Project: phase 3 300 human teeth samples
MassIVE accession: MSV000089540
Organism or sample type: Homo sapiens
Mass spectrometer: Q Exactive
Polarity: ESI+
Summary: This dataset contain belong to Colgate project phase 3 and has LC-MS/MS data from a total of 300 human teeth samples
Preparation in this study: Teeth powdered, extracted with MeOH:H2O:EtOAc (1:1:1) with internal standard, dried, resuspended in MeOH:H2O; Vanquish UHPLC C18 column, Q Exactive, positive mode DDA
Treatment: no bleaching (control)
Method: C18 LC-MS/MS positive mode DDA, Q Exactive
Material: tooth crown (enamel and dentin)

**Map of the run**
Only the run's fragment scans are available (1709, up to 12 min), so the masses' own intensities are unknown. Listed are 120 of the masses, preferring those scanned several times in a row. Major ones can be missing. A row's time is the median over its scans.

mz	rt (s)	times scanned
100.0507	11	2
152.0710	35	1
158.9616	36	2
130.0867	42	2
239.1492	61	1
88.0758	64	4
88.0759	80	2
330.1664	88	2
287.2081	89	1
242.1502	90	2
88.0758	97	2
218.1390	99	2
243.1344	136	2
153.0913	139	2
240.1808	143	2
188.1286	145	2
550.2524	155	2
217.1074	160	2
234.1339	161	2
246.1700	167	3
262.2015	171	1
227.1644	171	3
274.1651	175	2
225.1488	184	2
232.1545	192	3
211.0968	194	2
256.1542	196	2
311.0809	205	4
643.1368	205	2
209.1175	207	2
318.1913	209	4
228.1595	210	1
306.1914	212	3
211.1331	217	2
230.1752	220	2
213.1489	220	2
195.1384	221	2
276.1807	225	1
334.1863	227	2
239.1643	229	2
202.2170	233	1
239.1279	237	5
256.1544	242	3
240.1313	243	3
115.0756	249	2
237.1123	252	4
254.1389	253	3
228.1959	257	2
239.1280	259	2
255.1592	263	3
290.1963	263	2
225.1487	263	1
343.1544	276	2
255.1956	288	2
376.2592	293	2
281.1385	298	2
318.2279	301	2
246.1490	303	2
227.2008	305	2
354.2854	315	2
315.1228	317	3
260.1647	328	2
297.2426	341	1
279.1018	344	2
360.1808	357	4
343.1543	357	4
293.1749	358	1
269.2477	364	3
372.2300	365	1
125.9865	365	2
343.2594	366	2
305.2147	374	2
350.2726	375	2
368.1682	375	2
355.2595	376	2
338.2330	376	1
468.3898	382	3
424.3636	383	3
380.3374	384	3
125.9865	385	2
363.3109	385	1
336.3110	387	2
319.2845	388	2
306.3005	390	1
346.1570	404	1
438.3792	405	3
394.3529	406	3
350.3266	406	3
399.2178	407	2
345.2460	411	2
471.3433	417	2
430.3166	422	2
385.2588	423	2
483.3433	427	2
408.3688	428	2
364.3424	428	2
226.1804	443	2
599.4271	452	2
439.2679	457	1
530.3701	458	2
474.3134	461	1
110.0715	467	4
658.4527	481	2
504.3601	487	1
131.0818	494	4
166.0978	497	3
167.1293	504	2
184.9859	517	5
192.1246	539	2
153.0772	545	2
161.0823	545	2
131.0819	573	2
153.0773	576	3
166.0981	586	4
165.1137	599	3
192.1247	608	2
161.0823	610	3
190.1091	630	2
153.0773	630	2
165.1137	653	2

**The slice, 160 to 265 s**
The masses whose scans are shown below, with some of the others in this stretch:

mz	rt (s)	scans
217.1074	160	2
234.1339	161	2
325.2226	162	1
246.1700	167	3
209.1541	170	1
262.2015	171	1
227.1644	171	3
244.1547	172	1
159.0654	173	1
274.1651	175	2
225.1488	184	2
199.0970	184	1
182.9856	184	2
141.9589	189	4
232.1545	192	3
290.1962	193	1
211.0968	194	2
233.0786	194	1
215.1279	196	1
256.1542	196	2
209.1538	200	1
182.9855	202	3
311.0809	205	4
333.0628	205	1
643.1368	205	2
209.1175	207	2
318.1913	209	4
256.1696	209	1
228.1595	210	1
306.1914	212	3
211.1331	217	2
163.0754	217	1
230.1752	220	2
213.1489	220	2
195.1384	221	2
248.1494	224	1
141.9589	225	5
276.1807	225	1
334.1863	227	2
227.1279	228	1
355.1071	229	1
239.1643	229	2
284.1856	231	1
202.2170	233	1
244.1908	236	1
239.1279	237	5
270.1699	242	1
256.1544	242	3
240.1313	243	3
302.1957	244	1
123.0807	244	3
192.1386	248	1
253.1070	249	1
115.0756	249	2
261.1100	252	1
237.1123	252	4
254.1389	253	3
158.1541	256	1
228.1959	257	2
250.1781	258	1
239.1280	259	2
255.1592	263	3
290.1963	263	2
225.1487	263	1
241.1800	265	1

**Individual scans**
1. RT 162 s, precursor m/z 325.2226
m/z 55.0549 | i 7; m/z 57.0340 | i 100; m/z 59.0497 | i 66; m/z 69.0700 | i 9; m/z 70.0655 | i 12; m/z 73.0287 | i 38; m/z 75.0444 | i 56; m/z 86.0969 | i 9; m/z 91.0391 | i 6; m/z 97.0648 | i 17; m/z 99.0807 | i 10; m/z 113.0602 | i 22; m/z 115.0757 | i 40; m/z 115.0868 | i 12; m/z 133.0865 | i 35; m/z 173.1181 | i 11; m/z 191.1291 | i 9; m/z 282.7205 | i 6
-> Small ions: 133.0865 C6H13O3+, 115.0868 C5H11N2O+, 115.0757 C6H11O2+, 113.0602 C6H9O2+, 99.0807 C6H11O+, 91.0391 C3H7O3+, 86.0969 C5H12N+, 75.0444 C3H7O2+, 73.0287 C3H5O2+, 70.0655 C4H8N+, 69.0700 C5H9+, 59.0497 C3H7O+, 57.0340 C3H5O+, 55.0549 C4H7+. Ranked ion formulas (unconfirmed): C16H29N4O3+, score 0.08. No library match.

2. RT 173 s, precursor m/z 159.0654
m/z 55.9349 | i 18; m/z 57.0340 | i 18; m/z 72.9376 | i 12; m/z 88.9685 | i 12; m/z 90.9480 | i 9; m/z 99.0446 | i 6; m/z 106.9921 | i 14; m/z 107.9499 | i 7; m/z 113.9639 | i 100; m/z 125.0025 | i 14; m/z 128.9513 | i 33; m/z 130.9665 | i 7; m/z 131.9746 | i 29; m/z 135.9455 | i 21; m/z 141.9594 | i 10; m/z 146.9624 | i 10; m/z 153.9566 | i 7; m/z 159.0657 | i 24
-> Ion formula C7H11O4+; adduct and structure open. This scan alone may not settle the call. Much of the strong signal is not assigned to this ion.

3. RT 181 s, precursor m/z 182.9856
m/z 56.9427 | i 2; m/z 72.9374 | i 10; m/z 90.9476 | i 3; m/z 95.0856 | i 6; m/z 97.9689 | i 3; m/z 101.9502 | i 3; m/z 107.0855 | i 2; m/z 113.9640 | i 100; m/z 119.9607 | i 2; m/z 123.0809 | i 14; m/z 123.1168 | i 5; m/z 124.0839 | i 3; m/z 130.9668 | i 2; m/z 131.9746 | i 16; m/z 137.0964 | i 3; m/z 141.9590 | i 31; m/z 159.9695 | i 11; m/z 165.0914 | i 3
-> Likely inorganic or metal-containing ion.

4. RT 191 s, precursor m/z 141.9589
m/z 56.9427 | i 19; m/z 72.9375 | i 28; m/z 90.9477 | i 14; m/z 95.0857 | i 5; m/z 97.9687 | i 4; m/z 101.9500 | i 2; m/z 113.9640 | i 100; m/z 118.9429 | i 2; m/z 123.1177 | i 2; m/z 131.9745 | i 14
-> Probably not a sample metabolite as such: iron adduct ion, FeC3H4NO2+.

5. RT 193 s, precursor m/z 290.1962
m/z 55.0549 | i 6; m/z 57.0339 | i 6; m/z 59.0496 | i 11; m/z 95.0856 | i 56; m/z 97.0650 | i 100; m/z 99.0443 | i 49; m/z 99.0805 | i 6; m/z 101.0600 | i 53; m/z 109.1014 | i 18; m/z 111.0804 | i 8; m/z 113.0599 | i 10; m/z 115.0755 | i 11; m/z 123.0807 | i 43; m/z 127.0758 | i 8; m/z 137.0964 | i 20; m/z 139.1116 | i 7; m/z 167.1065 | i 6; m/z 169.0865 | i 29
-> Likely formula C14H24O5 ([M+NH4]+, ion C14H28NO5+).
Peak assignments:
  55.0549 = C4H7+
  57.0339 = C3H5O+
  59.0496 = C3H7O+
  95.0856 = C7H11+
  97.0650 = C6H9O+
  99.0443 = C5H7O2+
  99.0805 = C6H11O+
  101.0600 = C5H9O2+
  109.1014 = C8H13+
  111.0804 = C7H11O+
  113.0599 = C6H9O2+
  115.0755 = C6H11O2+
  123.0807 = C8H11O+
  127.0758 = C7H11O2+
  137.0964 = C9H13O+
  139.1116 = C9H15O+

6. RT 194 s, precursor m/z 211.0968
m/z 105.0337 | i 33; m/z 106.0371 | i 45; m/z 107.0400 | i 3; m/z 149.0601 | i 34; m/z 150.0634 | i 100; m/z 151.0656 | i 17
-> Ion formula C11H15O4+; adduct and structure open. Much of the strong signal is not assigned to this ion.

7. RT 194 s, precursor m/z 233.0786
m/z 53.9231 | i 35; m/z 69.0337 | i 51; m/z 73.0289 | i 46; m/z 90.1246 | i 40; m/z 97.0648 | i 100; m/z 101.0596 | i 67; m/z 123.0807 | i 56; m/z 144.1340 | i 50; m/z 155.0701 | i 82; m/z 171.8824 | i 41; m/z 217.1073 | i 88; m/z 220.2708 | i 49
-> Ion formula probably C11H14NaO4+.
Peak assignments:
  69.0337 = C4H5O+
  73.0289 = C3H5O2+
  97.0648 = C6H9O+
  101.0596 = C5H9O2+
  123.0807 = C8H11O+
  155.0701 = C8H11O3+

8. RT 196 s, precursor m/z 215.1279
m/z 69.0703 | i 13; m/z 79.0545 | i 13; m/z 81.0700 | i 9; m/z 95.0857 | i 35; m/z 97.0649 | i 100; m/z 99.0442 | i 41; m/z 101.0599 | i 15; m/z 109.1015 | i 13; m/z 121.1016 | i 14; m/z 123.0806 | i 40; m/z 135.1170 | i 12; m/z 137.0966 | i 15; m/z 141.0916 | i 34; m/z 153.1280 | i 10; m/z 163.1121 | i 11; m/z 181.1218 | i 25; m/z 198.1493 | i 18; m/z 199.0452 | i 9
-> Likely formula C11H18O4 ([M+H]+, ion C11H19O4+).
Peak assignments:
  69.0703 = C5H9+
  79.0545 = C6H7+
  81.0700 = C6H9+
  95.0857 = C7H11+
  97.0649 = C6H9O+
  99.0442 = C5H7O2+
  101.0599 = C5H9O2+
  109.1015 = C8H13+
  121.1016 = C9H13+
  123.0806 = C8H11O+
  135.1170 = C10H15+
  137.0966 = C9H13O+
  141.0916 = C8H13O2+
  153.1280 = C10H17O+

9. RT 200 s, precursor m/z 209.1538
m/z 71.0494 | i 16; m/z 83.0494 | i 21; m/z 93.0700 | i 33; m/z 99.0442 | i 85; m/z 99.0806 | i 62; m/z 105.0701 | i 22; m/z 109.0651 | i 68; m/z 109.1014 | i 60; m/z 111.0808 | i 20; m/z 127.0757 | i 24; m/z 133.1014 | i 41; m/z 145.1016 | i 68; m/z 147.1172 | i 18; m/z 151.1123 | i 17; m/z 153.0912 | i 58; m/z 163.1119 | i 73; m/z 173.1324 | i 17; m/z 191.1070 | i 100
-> Likely formula C13H20O2 ([M+H]+, ion C13H21O2+).
Peak assignments:
  71.0494 = C4H7O+
  83.0494 = C5H7O+
  93.0700 = C7H9+
  99.0442 = C5H7O2+
  99.0806 = C6H11O+
  105.0701 = C8H9+
  109.0651 = C7H9O+
  109.1014 = C8H13+
  111.0808 = C7H11O+
  127.0757 = C7H11O2+
  133.1014 = C10H13+
  145.1016 = C11H13+
  147.1172 = C11H15+
  151.1123 = C10H15O+
  153.0912 = C9H13O2+
  163.1119 = C11H15O+
  173.1324 = C13H17+

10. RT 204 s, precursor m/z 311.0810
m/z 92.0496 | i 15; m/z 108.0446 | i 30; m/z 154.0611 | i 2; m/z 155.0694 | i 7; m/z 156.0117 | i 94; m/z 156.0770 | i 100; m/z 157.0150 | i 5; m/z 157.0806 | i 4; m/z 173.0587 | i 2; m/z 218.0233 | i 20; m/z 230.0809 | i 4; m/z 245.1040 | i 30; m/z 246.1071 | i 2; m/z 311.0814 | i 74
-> C12H14N4O4S, seen as [M+H]+. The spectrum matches Sulfadimethoxine, COc1cc(NS(=O)(=O)c2ccc(N)cc2)nc(OC)n1 (MSI level 2).
Peak assignments:
  92.0496 = C6H6N+ (*c1ccc(N)cc1)
  108.0446 = C6H6NO+
  154.0611 = C6H8N3O2+ (*Nc1cc(OC)nc(OC)n1)
  156.0117 = C6H6NO2S+ (*S(=O)(=O)c1ccc(N)cc1)
  156.0770 = C6H10N3O2+ (*Nc1cc(OC)nc(OC)n1)
  218.0233 = C6H8N3O4S+ (*S(=O)(=O)Nc1cc(OC)nc(OC)n1)
  245.1040 = C12H13N4O2+
  311.0814 = precursor

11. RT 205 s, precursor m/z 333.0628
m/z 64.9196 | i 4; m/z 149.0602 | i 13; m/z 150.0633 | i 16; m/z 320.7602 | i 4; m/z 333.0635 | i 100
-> Comes out with scan 10, and together they fit one molecule, C12H14N4O4S, as [M+H]+ there and [M+Na]+ here. [M+Na]+ of C12H14N4O4S, probably Sulfadimethoxine, COc1cc(NS(=O)(=O)c2ccc(N)cc2)nc(OC)n1. Another ion of the same compound would help confirm this.
Peak assignments:
  149.0602 = C9H9O2+
  150.0633 = C5H9N3NaO+
  333.0635 = precursor

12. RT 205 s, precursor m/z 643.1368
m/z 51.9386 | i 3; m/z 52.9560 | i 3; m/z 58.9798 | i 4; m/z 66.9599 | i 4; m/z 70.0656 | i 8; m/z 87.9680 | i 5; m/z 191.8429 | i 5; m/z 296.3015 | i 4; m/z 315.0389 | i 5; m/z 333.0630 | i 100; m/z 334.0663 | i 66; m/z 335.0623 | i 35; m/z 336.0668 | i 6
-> Comes out with scan 10, and together they fit one molecule, C12H14N4O4S, as [M+H]+ there and [2M+Na]+ here. The ion is then C24H28N8NaO8S2+.
Peak assignments:
  70.0656 = C4H8N+

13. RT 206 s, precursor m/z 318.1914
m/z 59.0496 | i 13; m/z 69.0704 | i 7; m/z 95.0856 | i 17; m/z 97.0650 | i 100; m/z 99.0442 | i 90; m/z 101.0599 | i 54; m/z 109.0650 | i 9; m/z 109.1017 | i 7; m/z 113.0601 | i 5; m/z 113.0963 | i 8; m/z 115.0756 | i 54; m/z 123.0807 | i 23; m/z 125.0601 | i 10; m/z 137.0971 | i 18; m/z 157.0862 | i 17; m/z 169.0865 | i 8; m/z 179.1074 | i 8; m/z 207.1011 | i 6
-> Likely formula C15H24O6 ([M+NH4]+, ion C15H28NO6+).
Peak assignments:
  59.0496 = C3H7O+
  69.0704 = C5H9+
  95.0856 = C7H11+
  97.0650 = C6H9O+
  99.0442 = C5H7O2+
  101.0599 = C5H9O2+
  109.0650 = C7H9O+
  109.1017 = C8H13+
  113.0601 = C6H9O2+
  113.0963 = C7H13O+
  115.0756 = C6H11O2+
  123.0807 = C8H11O+
  125.0601 = C7H9O2+
  137.0971 = C9H13O+
  157.0862 = C8H13O3+
  169.0865 = C9H13O3+
  207.1011 = C12H15O3+
Candidates for C15H24O6 [M+NH4]+, with the chance of each:
  CC=COC1C(C2COC(C)(C)O2)OC2OC(C)(C)OC21: 0.11
  other: 0.89

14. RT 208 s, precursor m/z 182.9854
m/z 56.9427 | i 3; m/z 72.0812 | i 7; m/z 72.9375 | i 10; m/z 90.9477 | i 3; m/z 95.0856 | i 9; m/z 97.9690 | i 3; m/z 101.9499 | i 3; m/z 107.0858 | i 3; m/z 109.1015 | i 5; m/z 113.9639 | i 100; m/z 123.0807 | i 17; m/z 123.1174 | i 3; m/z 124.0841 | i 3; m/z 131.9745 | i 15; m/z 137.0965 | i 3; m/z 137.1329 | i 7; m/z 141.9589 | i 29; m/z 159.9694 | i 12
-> Probably not a sample metabolite as such: iron adduct ion, FeC5H7N2O2+.

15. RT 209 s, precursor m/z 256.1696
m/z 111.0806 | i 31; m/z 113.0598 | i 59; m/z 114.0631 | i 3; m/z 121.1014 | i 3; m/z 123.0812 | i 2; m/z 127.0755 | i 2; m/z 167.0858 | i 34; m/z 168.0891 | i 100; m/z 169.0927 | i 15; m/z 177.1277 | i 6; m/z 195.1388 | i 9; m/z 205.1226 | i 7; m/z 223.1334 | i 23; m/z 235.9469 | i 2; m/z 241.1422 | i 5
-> Ion formula probably C17H22NO+. Much of the strong signal is not assigned to this ion.

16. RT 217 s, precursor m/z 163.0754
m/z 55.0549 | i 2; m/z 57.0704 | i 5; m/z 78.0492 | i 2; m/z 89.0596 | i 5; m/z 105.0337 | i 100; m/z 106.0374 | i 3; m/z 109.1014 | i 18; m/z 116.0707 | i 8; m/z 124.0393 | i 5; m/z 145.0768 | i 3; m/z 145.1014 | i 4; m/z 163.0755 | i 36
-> Likely formula C10H10O2 ([M+H]+, ion C10H11O2+). This scan alone may not settle the call.
Peak assignments:
  105.0337 = C7H5O+
  163.0755 = precursor
Candidates for C10H10O2 [M+H]+, with the chance of each:
  1-hexa-1,3,5-triynoxybutan-2-ol, C#CC#CC#COCC(O)CC: 0.25
  Allyl benzoate, C=CCOC(=O)c1ccccc1: 0.10
  Benzoylacetone, CC(=O)CC(=O)c1ccccc1: 0.09
  other: 0.56

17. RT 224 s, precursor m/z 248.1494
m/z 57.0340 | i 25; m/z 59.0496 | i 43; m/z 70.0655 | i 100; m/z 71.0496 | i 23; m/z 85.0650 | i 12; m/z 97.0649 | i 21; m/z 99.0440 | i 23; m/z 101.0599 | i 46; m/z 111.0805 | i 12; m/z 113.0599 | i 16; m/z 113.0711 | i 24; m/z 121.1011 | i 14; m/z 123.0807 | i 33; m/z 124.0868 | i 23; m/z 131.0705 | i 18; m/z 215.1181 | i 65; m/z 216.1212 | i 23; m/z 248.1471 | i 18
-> Ion formula C11H22NO5+; adduct and structure open. This scan alone may not settle the call.
Peak assignments:
  57.0340 = C3H5O+
  59.0496 = C3H7O+
  71.0496 = C4H7O+
  85.0650 = C5H9O+
  97.0649 = C6H9O+
  99.0440 = C5H7O2+
  101.0599 = C5H9O2+
  111.0805 = C7H11O+
  113.0599 = C6H9O2+
  121.1011 = C9H13+
  123.0807 = C8H11O+
  131.0705 = C6H11O3+
  248.1471 = precursor

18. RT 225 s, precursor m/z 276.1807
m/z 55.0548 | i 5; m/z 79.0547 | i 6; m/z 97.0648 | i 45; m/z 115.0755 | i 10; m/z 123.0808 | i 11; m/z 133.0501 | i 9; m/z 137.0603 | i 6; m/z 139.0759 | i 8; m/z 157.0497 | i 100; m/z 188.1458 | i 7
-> Ion formula probably C13H26NO5+. Much of the strong signal is not assigned to this ion.

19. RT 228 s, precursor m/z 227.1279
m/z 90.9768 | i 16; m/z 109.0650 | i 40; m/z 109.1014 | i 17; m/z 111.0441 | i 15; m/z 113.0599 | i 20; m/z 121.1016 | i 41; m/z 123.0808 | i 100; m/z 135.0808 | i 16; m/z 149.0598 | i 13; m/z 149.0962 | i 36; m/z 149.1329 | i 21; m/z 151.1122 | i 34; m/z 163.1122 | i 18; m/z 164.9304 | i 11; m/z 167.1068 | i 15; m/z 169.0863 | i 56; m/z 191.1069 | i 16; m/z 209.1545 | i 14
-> Likely formula C12H18O4 ([M+H]+, ion C12H19O4+).
Peak assignments:
  109.0650 = C7H9O+
  109.1014 = C8H13+
  111.0441 = C6H7O2+
  113.0599 = C6H9O2+
  121.1016 = C9H13+
  123.0808 = C8H11O+
  135.0808 = C9H11O+
  149.0598 = C9H9O2+
  149.0962 = C10H13O+
  149.1329 = C11H17+
  151.1122 = C10H15O+
  163.1122 = C11H15O+
  167.1068 = C10H15O2+
  169.0863 = C9H13O3+
  191.1069 = C12H15O2+

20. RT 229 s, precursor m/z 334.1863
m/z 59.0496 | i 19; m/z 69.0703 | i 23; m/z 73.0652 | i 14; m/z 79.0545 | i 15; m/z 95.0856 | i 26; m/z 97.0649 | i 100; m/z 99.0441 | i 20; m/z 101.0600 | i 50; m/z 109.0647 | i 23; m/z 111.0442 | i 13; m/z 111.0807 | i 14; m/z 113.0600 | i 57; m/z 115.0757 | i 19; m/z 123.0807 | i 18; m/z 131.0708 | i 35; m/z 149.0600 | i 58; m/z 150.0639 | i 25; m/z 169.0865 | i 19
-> Likely formula C15H24O7 ([M+NH4]+, ion C15H28NO7+).
Peak assignments:
  59.0496 = C3H7O+
  69.0703 = C5H9+
  73.0652 = C4H9O+
  79.0545 = C6H7+
  95.0856 = C7H11+
  97.0649 = C6H9O+
  99.0441 = C5H7O2+
  101.0600 = C5H9O2+
  109.0647 = C7H9O+
  111.0442 = C6H7O2+
  111.0807 = C7H11O+
  113.0600 = C6H9O2+
  115.0757 = C6H11O2+
  123.0807 = C8H11O+
  131.0708 = C6H11O3+
  149.0600 = C9H9O2+
  169.0865 = C9H13O3+
Candidates for C15H24O7 [M+NH4]+, with the chance of each:
  CC1(C)OCC(C2OC(C)(C)OC2C2OC(C)(C)OC2=O)O1: 0.11
  other: 0.89

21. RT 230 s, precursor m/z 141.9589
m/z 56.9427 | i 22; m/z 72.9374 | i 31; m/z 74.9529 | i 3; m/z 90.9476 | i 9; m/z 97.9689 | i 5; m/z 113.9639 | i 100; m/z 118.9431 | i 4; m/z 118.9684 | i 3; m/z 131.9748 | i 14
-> Likely inorganic or metal-containing ion.

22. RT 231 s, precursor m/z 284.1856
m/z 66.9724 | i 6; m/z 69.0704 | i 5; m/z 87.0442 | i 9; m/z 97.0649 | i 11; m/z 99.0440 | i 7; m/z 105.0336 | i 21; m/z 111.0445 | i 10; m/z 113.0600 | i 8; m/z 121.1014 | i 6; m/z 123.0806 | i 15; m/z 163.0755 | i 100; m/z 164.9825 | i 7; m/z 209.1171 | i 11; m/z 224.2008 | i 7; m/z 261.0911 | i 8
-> Ion formula C15H26NO4+; adduct and structure open. This scan alone may not settle the call. Much of the strong signal is not assigned to this ion.

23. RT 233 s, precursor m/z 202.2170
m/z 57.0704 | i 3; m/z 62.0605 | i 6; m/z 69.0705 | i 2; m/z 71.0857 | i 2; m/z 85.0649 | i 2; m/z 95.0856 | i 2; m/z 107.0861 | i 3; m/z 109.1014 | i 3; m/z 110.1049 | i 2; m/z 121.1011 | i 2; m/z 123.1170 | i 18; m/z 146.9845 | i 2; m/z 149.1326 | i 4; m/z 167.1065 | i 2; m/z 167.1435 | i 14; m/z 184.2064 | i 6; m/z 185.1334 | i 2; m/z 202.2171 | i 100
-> Likely formula C12H27NO ([M+H]+, ion C12H28NO+).

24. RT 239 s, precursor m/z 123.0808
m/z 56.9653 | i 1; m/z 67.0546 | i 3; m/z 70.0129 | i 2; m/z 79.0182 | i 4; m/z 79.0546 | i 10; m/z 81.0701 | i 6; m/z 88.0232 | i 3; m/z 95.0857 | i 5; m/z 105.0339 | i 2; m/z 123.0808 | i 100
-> Likely formula C8H10O ([M+H]+, ion C8H11O+). This scan alone may not settle the call.
Peak assignments:
  67.0546 = C5H7+
  79.0182 = C5H3O+
  79.0546 = C6H7+
  81.0701 = C6H9+
  95.0857 = C7H11+
  123.0808 = precursor
Candidates for C8H10O [M+H]+, with the chance of each:
  4-Ethylphenol, CCc1ccc(O)cc1: 0.11
  1-Phenylethanol, CC(O)c1ccccc1: 0.06
  2-Ethylphenol, CCc1ccccc1O: 0.03
  2-Methylbenzyl alcohol, Cc1ccccc1CO: 0.03
  other: 0.77

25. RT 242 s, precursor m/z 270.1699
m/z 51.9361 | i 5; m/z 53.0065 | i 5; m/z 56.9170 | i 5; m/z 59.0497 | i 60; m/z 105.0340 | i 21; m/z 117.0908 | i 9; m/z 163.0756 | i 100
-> Ion formula probably C14H24NO4+. This scan alone may not settle the call. Much of the strong signal is not assigned to this ion.

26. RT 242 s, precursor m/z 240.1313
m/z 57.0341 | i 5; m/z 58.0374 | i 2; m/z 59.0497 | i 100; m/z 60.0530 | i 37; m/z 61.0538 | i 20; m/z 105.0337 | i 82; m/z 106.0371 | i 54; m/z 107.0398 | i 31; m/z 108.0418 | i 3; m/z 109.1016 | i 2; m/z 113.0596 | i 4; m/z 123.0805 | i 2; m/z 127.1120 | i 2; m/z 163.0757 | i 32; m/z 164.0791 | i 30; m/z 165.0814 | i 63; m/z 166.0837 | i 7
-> Ion formula C13H19O4+; adduct and structure open. What was isolated is the M+1 isotope of that ion.

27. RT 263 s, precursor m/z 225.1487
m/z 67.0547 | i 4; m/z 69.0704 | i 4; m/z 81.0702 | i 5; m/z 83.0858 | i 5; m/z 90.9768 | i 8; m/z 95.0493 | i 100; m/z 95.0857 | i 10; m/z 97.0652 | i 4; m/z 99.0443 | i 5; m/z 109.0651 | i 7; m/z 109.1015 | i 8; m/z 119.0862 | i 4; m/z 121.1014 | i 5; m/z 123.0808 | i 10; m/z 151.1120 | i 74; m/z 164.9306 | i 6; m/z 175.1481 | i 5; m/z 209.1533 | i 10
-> Likely formula C13H20O3 ([M+H]+, ion C13H21O3+).
Peak assignments:
  67.0547 = C5H7+
  69.0704 = C5H9+
  81.0702 = C6H9+
  83.0858 = C6H11+
  95.0493 = C6H7O+
  95.0857 = C7H11+
  97.0652 = C6H9O+
  99.0443 = C5H7O2+
  109.0651 = C7H9O+
  109.1015 = C8H13+
  119.0862 = C9H11+
  121.1014 = C9H13+
  123.0808 = C8H11O+
  151.1120 = C10H15O+
Candidates for C13H20O3 [M+H]+, with the chance of each:
  methyl 2-(4-oxo-5-pentylcyclopent-2-en-1-yl)acetate, CCCCCC1C(=O)C=CC1CC(=O)OC: 0.34
  other: 0.66

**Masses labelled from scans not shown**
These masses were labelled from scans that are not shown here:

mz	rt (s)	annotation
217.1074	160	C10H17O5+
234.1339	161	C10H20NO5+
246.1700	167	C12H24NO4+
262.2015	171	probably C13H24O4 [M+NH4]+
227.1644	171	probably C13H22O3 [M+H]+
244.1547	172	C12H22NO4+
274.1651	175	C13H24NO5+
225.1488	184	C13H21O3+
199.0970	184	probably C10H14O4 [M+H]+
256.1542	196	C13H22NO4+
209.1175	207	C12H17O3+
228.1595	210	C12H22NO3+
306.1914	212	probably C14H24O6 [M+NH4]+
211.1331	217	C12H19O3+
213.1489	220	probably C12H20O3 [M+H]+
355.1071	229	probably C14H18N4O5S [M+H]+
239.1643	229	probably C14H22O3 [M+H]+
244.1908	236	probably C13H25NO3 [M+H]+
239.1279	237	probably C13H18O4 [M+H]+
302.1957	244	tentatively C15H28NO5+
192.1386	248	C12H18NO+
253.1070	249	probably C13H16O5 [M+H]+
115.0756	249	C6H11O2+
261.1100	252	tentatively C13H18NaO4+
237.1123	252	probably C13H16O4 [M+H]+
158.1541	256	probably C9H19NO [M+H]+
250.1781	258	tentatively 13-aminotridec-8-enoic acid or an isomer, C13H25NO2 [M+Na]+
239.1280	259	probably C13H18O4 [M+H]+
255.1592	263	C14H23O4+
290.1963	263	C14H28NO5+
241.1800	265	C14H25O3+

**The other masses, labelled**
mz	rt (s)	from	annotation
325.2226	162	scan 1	unassigned
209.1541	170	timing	probably [M+H-H2O]+ of the molecule that gives 227.1644 (C13H22O3)
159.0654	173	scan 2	probably C7H11O4+ (the spectrum may be mixed)
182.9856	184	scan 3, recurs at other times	probably an inorganic or metal-containing ion (perhaps background, or a peak's tail)
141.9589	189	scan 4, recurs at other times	probably an iron adduct ion (perhaps background, or a peak's tail)
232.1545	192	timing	probably [M+NH4]+ of the molecule that gives 215.1279 (C11H18O4)
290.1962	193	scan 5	probably C14H24O5 [M+NH4]+
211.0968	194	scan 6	probably C11H15O4+ (the spectrum may be mixed)
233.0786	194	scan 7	tentatively C11H14NaO4+
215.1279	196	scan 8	probably C11H18O4 [M+H]+
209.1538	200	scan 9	probably C13H20O2 [M+H]+
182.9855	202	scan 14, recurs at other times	probably an iron adduct ion (perhaps background, or a peak's tail)
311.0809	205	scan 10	putatively Sulfadimethoxine, C12H14N4O4S [M+H]+, often an added standard
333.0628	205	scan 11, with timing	probably [M+Na]+ of the molecule that gives 311.0809 (putatively Sulfadimethoxine), often an added standard
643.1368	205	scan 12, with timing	probably [2M+Na]+ of the molecule that gives 311.0809 (putatively Sulfadimethoxine), often an added standard
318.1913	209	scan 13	probably C15H24O6 [M+NH4]+
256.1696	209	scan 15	tentatively C17H22NO+ (the spectrum may be mixed)
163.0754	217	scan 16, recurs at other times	probably C10H10O2 [M+H]+ (perhaps background, or a peak's tail)
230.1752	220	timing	probably [M+NH4]+ of the molecule that gives 213.1489 (C12H20O3)
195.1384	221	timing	probably [M+H-H2O]+ of the molecule that gives 213.1489 (C12H20O3)
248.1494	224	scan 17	probably C11H22NO5+
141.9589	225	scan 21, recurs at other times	probably an inorganic or metal-containing ion (perhaps background, or a peak's tail)
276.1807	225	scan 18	tentatively C13H26NO5+ (the spectrum may be mixed)
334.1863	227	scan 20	probably C15H24O7 [M+NH4]+
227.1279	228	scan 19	probably C12H18O4 [M+H]+
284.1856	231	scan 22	probably C15H26NO4+ (the spectrum may be mixed)
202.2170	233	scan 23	probably C12H27NO [M+H]+
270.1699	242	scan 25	tentatively C14H24NO4+ (the spectrum may be mixed)
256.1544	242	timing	probably [M+NH4]+ of the molecule that gives 239.1279 (C13H18O4)
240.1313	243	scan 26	perhaps an isotope peak of C13H19O4+
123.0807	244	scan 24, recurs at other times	probably C8H10O [M+H]+ (perhaps background, or a peak's tail)
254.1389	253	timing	probably [M+NH4]+ of the molecule that gives 237.1123 (C13H16O4)
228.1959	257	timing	probably [M+H]+ of the molecule that gives 250.1781 (tentatively 13-aminotridec-8-enoic acid or an isomer)
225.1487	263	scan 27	probably C13H20O3 [M+H]+

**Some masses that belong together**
- At 171 s, 2 masses probably come from one molecule, C13H22O3: 227.1644 [M+H]+ and 209.1541 [M+H-H2O]+.
- At 196 s, 2 masses probably come from one molecule, C11H18O4: 215.1279 [M+H]+ and 232.1545 [M+NH4]+.
- At 205 s, 3 masses probably come from one molecule, putatively Sulfadimethoxine (C12H14N4O4S), often an added standard: 311.0809 [M+H]+, 333.0628 [M+Na]+ and 643.1368 [2M+Na]+.
- At 220 s, 3 masses probably come from one molecule, C12H20O3: 213.1489 [M+H]+, 230.1752 [M+NH4]+ and 195.1384 [M+H-H2O]+.
- At 237 s, 2 masses probably come from one molecule, C13H18O4: 239.1279 [M+H]+ and 256.1544 [M+NH4]+.
- At 252 s, 2 masses probably come from one molecule, C13H16O4: 237.1123 [M+H]+ and 254.1389 [M+NH4]+.
- At 258 s, 2 masses probably come from one molecule, tentatively 13-aminotridec-8-enoic acid or an isomer (C13H25NO2): 250.1781 [M+Na]+ and 228.1959 [M+H]+.